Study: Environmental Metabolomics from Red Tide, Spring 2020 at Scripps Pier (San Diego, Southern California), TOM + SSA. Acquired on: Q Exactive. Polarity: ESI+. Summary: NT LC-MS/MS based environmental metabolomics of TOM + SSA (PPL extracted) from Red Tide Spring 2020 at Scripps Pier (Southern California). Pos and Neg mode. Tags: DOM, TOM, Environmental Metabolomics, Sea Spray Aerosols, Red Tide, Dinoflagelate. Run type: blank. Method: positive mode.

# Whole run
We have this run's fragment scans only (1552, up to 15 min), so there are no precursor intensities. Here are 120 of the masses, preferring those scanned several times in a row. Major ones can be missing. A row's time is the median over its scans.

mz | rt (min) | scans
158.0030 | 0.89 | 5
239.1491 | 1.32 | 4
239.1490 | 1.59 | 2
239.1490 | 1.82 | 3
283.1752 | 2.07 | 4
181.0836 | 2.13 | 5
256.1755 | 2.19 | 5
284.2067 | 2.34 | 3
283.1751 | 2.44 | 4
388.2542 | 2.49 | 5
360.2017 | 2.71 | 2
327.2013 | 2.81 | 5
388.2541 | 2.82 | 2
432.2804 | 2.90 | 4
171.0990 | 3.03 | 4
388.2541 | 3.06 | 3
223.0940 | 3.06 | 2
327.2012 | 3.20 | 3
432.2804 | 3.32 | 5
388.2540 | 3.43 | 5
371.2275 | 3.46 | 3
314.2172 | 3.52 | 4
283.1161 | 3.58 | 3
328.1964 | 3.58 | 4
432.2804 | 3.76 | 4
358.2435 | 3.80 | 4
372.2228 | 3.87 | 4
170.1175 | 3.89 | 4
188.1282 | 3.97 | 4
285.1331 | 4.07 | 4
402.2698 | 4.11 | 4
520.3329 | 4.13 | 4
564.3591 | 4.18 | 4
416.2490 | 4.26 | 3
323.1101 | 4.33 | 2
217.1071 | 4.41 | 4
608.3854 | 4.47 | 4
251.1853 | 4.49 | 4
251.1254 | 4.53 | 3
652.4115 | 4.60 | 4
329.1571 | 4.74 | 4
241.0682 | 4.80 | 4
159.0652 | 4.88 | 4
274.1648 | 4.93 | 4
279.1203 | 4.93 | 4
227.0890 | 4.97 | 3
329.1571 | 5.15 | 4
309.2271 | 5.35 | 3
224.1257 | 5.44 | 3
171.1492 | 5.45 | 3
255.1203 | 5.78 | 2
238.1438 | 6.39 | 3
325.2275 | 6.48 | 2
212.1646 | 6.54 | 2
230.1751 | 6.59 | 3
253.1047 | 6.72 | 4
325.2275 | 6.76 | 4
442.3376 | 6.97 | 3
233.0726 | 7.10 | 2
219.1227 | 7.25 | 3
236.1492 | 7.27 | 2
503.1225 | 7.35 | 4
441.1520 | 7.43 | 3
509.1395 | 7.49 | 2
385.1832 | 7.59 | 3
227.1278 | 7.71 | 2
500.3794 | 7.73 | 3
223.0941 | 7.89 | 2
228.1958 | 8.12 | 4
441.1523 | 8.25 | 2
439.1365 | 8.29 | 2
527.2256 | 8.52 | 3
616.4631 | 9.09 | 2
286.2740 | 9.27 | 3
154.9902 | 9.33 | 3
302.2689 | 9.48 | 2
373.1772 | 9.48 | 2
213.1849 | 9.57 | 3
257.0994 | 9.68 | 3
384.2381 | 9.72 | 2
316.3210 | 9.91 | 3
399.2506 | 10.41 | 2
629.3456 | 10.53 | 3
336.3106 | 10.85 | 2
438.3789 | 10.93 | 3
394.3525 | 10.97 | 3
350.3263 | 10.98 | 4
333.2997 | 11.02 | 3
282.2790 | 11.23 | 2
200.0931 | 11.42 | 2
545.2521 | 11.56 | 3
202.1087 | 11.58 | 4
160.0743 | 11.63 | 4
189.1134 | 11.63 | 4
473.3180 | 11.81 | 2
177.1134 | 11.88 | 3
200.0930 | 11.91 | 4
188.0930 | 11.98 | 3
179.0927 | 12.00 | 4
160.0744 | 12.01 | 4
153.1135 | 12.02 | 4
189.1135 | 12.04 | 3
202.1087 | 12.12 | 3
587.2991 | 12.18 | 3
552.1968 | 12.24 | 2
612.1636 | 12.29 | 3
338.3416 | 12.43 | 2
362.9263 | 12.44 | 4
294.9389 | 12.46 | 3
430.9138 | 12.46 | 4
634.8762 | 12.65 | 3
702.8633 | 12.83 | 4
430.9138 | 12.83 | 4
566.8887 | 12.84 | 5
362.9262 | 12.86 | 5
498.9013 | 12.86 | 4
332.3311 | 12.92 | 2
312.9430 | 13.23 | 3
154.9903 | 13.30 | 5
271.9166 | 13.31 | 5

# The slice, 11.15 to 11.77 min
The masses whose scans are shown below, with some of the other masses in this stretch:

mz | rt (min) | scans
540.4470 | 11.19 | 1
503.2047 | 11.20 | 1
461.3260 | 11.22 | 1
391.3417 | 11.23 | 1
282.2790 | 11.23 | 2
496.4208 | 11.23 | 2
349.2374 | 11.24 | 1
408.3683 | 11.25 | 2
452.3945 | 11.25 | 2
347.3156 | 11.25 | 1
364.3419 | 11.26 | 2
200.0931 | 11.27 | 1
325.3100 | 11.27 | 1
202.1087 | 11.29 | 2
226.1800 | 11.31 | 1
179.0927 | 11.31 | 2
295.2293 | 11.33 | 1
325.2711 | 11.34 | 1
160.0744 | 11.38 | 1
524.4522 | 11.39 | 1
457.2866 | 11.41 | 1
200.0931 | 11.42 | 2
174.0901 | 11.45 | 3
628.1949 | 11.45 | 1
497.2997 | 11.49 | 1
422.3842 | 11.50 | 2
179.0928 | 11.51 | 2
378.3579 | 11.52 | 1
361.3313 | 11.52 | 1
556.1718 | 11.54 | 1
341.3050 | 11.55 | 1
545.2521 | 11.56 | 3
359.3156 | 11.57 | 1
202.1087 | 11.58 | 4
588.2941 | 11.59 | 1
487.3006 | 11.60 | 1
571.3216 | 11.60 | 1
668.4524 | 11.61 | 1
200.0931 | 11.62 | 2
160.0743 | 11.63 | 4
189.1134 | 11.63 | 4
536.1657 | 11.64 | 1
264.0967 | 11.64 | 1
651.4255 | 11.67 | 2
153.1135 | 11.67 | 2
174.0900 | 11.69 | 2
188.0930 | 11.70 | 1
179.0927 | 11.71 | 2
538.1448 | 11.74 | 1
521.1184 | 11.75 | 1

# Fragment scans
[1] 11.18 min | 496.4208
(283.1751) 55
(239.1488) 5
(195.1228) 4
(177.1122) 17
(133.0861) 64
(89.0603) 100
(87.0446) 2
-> Likely formula C26H54O7 ([M+NH4]+, ion C26H58NO7+). Estimated probability 0.92. Class: Organooxygen compounds.
Peak assignments:
m/z 195.1228 C8H19O5+
m/z 239.1488 C10H23O6+
m/z 283.1751 C12H27O7+

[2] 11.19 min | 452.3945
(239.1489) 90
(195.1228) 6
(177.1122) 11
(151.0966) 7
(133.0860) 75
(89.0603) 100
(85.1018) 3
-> [M+NH4]+ of C24H50O6; probably CCCCCCCCCCCCCCOCCOCCOCCOCCOCCO or a near isomer. Estimated probability 0.75. Class: Organooxygen compounds.
Peak assignments:
m/z 151.0966 C6H15O4+
m/z 195.1228 C8H19O5+
m/z 239.1489 C10H23O6+

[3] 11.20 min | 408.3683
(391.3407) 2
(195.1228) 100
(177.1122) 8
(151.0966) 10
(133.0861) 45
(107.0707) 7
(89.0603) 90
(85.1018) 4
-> [M+NH4]+ of C22H46O5; a weak lead is 2-[2-[2-(2-tetradecoxyethoxy)ethoxy]ethoxy]ethanol, CCCCCCCCCCCCCCOCCOCCOCCOCCO or something close to it. Estimated probability 0.64. Class: Organooxygen compounds.
Peak assignments:
m/z 85.1018 C6H13+
m/z 107.0707 C4H11O3+
m/z 151.0966 C6H15O4+
m/z 195.1228 C8H19O5+

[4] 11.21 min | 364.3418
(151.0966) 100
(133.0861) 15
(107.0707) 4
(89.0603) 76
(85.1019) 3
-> [M+NH4]+ of C20H42O4; a weak lead is 2-[2-(2-tetradecoxyethoxy)ethoxy]ethanol, CCCCCCCCCCCCCCOCCOCCOCCO or something close to it. Estimated probability 0.60. Class: Organooxygen compounds.
Peak assignments:
m/z 107.0707 C4H11O3+
m/z 151.0966 C6H15O4+

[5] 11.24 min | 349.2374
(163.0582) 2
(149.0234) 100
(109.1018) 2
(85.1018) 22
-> Likely formula C21H32O4 ([M+H]+, ion C21H33O4+). Estimated probability 0.88.
Peak assignments:
m/z 85.1018 C6H13+
m/z 149.0234 C8H5O3+

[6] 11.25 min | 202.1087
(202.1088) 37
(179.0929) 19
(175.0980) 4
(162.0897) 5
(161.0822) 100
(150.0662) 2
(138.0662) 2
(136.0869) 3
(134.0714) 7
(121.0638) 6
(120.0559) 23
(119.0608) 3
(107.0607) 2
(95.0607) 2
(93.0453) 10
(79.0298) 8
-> The ion is C10H12N5+. Estimated probability 0.99.
Peak assignments:
m/z 79.0298 C4H3N2+
m/z 93.0453 C5H5N2+
m/z 120.0559 C6H6N3+
m/z 134.0714 C7H8N3+
m/z 161.0822 C8H9N4+
m/z 175.0980 C9H11N4+
m/z 202.1088 C10H12N5+ precursor

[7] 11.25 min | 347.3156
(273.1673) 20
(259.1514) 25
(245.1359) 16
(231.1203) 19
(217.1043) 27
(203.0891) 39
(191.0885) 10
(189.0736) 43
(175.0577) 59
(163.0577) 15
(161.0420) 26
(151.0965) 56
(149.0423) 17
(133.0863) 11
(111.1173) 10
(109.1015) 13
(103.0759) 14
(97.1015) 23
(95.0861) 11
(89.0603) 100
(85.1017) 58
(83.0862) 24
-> Elutes with scan 4, and together they fit one molecule, C20H42O4, as [M+NH4]+ there and [M+H]+ here. So this ion is probably C20H43O4+.
Candidates for C20H42O4 [M+H]+, with the chance of each:
0.16 2-[2-(2-tetradecoxyethoxy)ethoxy]ethanol, CCCCCCCCCCCCCCOCCOCCOCCO
0.04 2-[2-(2-tetradecan-5-yloxyethoxy)ethoxy]ethanol, CCCCCCCCCC(CCCC)OCCOCCOCCO
0.04 2-[2-(2-tetradecan-4-yloxyethoxy)ethoxy]ethanol, CCCCCCCCCCC(CCC)OCCOCCOCCO
0.04 1-O-(2R-methoxy-hexadecyl)-glycerol, CCCCCCCCCCCCCCC(COCC(O)CO)OC
0.03 1-[2-(2-hydroxyethoxy)ethoxy]hexadecan-2-ol, CCCCCCCCCCCCCCC(O)COCCOCCO
0.69 none of these
Peak assignments:
m/z 83.0862 C6H11+
m/z 85.1017 C6H13+
m/z 95.0861 C7H11+
m/z 97.1015 C7H13+
m/z 103.0759 C5H11O2+
m/z 109.1015 C8H13+
m/z 111.1173 C8H15+
m/z 151.0965 C6H15O4+

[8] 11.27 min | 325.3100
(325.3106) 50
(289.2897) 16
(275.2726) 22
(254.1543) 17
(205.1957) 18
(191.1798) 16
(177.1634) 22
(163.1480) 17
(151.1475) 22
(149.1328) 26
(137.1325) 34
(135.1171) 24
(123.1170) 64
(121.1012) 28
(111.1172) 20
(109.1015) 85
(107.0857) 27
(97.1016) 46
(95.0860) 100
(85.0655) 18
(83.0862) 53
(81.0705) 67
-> Likely formula C21H40O2 ([M+H]+, ion C21H41O2+). Estimated probability 0.73.
Peak assignments:
m/z 81.0705 C6H9+
m/z 83.0862 C6H11+
m/z 85.0655 C5H9O+
m/z 95.0860 C7H11+
m/z 97.1016 C7H13+
m/z 107.0857 C8H11+
m/z 109.1015 C8H13+
m/z 111.1172 C8H15+
m/z 121.1012 C9H13+
m/z 123.1170 C9H15+
m/z 135.1171 C10H15+
m/z 137.1325 C10H17+
m/z 149.1328 C11H17+
m/z 163.1480 C12H19+
m/z 177.1634 C13H21+
m/z 289.2897 C21H37+
m/z 325.3106 C21H41O2+ precursor

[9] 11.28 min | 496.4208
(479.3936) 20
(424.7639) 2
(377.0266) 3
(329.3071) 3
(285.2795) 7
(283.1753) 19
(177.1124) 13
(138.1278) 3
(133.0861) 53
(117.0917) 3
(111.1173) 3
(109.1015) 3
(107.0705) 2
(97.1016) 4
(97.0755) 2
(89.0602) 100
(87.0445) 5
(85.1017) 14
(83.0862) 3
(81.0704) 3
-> [M+NH4]+ of C26H54O7; a weak lead is 3,6,9,12,15,18-Hexaoxadotriacontan-1-ol, CCCCCCCCCCCCCCOCCOCCOCCOCCOCCOCCO or something close to it. Estimated probability 0.59.
Peak assignments:
m/z 85.1017 C6H13+
m/z 87.0445 C4H7O2+
m/z 283.1753 C12H27O7+

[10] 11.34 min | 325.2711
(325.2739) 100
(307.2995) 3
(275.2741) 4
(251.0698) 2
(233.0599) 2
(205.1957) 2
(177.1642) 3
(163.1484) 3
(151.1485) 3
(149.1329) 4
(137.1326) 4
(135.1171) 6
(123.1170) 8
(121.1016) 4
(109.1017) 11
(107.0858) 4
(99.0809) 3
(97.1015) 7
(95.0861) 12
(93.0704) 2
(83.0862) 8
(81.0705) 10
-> Tentative composition C20H37O3+. Estimated probability 0.80.
Peak assignments:
m/z 81.0705 C6H9+
m/z 83.0862 C6H11+
m/z 93.0704 C7H9+
m/z 95.0861 C7H11+
m/z 97.1015 C7H13+
m/z 99.0809 C6H11O+
m/z 107.0858 C8H11+
m/z 109.1017 C8H13+
m/z 121.1016 C9H13+
m/z 123.1170 C9H15+
m/z 135.1171 C10H15+
m/z 137.1326 C10H17+
m/z 149.1329 C11H17+
m/z 151.1485 C11H19+
m/z 163.1484 C12H19+
m/z 177.1642 C13H21+
m/z 205.1957 C15H25+
m/z 325.2739 C20H37O3+ precursor

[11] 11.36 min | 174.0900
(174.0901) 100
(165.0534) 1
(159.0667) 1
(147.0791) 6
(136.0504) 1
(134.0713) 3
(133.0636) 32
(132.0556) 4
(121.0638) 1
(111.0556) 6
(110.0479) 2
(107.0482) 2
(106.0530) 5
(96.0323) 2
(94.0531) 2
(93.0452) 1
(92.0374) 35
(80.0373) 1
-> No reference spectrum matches. Formula: undetermined. Neutral losses: HCN to 147.0791. Small ions: 134.0713 C7H8N3+, 132.0556 C7H6N3+.

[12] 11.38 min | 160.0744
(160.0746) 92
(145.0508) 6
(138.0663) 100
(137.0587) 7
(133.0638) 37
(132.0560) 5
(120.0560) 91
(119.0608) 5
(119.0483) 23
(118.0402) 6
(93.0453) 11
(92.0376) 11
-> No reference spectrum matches. Formula: undetermined. Neutral losses: HCN to 133.0638. Small ions: 120.0560 C6H6N3+, 118.0402 C6H4N3+, 93.0453 C5H5N2+.

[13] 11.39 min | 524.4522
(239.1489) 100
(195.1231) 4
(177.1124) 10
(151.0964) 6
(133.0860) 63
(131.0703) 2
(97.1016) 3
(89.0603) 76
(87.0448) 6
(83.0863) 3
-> Likely formula C28H58O7 ([M+NH4]+, ion C28H62NO7+). Estimated probability 0.78.
Candidates for C28H58O7 [M+NH4]+, with the chance of each:
0.24 CCCCCCCCCCCCCCCCOCCOCCOCCOCCOCCOCCO
0.03 CCCCCCCCCCCCCCCCC(O)COCCOCCOCCOCCOCCO (in silico)
0.73 none of these
Peak assignments:
m/z 87.0448 C4H7O2+
m/z 151.0964 C6H15O4+
m/z 195.1231 C8H19O5+
m/z 239.1489 C10H23O6+

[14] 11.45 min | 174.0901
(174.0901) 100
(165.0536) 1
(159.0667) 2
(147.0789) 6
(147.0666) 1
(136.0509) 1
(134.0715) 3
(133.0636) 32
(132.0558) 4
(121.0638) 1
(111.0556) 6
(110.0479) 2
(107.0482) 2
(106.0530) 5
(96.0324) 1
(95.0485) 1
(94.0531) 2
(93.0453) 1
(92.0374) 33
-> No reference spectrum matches. Formula: undetermined. Neutral losses: HCN to 147.0789. Small ions: 134.0715 C7H8N3+, 132.0558 C7H6N3+.

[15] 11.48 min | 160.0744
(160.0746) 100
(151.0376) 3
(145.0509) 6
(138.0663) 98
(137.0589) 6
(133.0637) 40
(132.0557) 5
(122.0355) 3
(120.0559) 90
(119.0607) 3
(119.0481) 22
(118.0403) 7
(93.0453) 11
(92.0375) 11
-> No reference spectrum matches. Formula: undetermined. Neutral losses: HCN to 133.0637. Small ions: 145.0509 C7H5N4+, 132.0557 C7H6N3+, 120.0559 C6H6N3+, 118.0403 C6H4N3+, 93.0453 C5H5N2+.

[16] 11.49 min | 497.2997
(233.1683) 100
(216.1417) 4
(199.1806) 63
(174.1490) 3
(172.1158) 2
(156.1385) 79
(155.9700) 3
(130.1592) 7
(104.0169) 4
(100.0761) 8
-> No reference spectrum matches. Formula: undetermined. Small ions: 156.1385 C9H18NO+, 130.1592 C8H20N+, 100.0761 C5H10NO+.

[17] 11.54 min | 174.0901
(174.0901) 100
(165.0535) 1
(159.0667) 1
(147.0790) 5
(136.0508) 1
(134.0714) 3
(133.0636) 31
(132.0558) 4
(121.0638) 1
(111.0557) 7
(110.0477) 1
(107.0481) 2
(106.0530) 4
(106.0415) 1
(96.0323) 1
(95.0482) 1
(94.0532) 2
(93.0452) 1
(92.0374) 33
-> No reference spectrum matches. Formula: undetermined. Neutral losses: HCN to 147.0790. Small ions: 134.0714 C7H8N3+, 132.0558 C7H6N3+.

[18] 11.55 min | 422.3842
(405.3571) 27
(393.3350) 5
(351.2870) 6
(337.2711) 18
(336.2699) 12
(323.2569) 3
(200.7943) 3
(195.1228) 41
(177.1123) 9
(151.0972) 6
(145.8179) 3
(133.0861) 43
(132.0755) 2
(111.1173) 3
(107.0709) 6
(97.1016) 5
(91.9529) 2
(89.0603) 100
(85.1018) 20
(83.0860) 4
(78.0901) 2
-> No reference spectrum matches. Formula: undetermined. Small ions: 151.0972 C6H15O4+, 133.0861 C6H13O3+, 107.0709 C4H11O3+, 97.1016 C7H13+, 89.0603 C4H9O2+, 85.1018 C6H13+.

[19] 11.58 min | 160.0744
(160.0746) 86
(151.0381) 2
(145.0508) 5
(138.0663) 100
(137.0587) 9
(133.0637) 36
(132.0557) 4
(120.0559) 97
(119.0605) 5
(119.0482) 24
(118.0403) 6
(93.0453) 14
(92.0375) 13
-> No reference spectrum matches. Formula: undetermined. Neutral losses: HCN to 133.0637. Small ions: 120.0559 C6H6N3+, 118.0403 C6H4N3+, 93.0453 C5H5N2+.

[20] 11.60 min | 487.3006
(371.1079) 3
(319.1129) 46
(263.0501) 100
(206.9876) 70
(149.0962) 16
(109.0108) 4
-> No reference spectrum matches. Tentative formulas, best first: C26H48O4PS+, score 0.08. Small ions: 149.0962 C10H13O+.

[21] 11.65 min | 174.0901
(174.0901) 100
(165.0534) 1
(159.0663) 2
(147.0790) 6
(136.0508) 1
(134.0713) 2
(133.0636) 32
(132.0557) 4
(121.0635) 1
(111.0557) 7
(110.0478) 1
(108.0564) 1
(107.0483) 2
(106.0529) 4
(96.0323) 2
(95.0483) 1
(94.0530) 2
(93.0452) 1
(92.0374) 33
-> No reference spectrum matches. Formula: undetermined. Neutral losses: HCN to 147.0790. Small ions: 134.0713 C7H8N3+, 132.0557 C7H6N3+.

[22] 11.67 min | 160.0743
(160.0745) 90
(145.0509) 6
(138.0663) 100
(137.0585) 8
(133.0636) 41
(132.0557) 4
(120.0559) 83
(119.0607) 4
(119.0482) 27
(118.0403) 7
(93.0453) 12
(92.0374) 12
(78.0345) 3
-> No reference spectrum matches. Formula: undetermined. Neutral losses: HCN to 133.0636. Small ions: 145.0509 C7H5N4+, 120.0559 C6H6N3+, 118.0403 C6H4N3+, 93.0453 C5H5N2+.

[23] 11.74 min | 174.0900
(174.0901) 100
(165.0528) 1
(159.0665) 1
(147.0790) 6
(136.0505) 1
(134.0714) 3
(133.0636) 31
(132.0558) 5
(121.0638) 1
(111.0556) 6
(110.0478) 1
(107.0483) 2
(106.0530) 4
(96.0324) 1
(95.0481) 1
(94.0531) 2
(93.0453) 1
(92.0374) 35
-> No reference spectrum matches. Formula: undetermined. Neutral losses: HCN to 147.0790. Small ions: 134.0714 C7H8N3+, 132.0558 C7H6N3+.

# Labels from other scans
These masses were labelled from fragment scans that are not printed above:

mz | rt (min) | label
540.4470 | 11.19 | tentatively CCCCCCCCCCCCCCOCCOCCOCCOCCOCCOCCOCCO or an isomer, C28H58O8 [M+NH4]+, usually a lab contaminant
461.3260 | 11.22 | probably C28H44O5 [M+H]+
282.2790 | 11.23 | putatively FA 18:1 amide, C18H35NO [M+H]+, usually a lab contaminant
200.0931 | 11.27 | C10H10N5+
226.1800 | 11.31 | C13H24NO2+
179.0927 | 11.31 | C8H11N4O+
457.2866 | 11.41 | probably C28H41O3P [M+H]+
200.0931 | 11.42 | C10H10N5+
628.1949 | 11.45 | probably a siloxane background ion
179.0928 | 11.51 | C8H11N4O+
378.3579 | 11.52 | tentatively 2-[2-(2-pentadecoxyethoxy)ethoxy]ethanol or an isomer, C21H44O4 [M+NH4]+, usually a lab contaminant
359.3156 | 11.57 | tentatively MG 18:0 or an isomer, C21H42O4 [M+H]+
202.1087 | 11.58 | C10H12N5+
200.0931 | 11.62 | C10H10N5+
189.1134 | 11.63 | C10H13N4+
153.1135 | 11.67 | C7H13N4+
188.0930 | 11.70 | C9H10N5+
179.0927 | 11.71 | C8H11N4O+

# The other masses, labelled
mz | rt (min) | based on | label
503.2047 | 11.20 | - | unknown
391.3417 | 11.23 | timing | probably [M+H]+ of the molecule that gives 408.3683 (C22H46O5), usually a lab contaminant
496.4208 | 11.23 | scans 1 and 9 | tentatively 3,6,9,12,15,18-Hexaoxadotriacontan-1-ol or an isomer, C26H54O7 [M+NH4]+, usually a lab contaminant
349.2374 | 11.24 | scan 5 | probably C21H32O4 [M+H]+
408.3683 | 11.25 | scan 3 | tentatively 2-[2-[2-(2-tetradecoxyethoxy)ethoxy]ethoxy]ethanol or an isomer, C22H46O5 [M+NH4]+, usually a lab contaminant
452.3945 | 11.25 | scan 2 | likely CCCCCCCCCCCCCCOCCOCCOCCOCCOCCO or an isomer, C24H50O6 [M+NH4]+, usually a lab contaminant
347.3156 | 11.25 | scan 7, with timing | probably [M+H]+ of the molecule that gives 364.3419 (tentatively 2-[2-(2-tetradecoxyethoxy)ethoxy]ethanol or an isomer), usually a lab contaminant
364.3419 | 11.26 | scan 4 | tentatively 2-[2-(2-tetradecoxyethoxy)ethoxy]ethanol or an isomer, C20H42O4 [M+NH4]+, usually a lab contaminant
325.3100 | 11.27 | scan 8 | probably C21H40O2 [M+H]+
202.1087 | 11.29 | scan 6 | C10H12N5+
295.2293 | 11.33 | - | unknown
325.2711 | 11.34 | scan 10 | tentatively C20H37O3+
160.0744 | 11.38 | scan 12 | unknown
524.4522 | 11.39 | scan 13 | probably C28H58O7 [M+NH4]+
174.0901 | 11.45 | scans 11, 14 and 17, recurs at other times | unknown (perhaps background, or a peak's tail)
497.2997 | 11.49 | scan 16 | unknown
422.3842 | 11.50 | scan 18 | unknown
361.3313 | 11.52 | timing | probably [M+H]+ of the molecule that gives 378.3579 (tentatively 2-[2-(2-pentadecoxyethoxy)ethoxy]ethanol or an isomer), usually a lab contaminant
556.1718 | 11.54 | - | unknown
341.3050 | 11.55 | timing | probably [M+H-H2O]+ of the molecule that gives 359.3156 (tentatively MG 18:0 or an isomer)
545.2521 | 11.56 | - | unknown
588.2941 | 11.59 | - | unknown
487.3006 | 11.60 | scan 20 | unknown
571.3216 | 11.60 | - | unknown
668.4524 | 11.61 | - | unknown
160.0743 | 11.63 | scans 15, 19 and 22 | unknown
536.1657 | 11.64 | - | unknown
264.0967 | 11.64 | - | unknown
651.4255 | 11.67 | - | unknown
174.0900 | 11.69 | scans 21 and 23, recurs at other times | unknown (perhaps background, or a peak's tail)
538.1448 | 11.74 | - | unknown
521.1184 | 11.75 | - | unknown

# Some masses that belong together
- At 11.25 min, 2 masses probably come from one molecule, tentatively 2-[2-[2-(2-tetradecoxyethoxy)ethoxy]ethoxy]ethanol or an isomer (C22H46O5), usually a lab contaminant: 408.3683 [M+NH4]+ and 391.3417 [M+H]+.
- At 11.26 min, 2 masses probably come from one molecule, tentatively 2-[2-(2-tetradecoxyethoxy)ethoxy]ethanol or an isomer (C20H42O4), usually a lab contaminant: 364.3419 [M+NH4]+ and 347.3156 [M+H]+.
- At 11.52 min, 2 masses probably come from one molecule, tentatively 2-[2-(2-pentadecoxyethoxy)ethoxy]ethanol or an isomer (C21H44O4), usually a lab contaminant: 378.3579 [M+NH4]+ and 361.3313 [M+H]+.
- At 11.57 min, 2 masses probably come from one molecule, tentatively MG 18:0 or an isomer (C21H42O4): 359.3156 [M+H]+ and 341.3050 [M+H-H2O]+.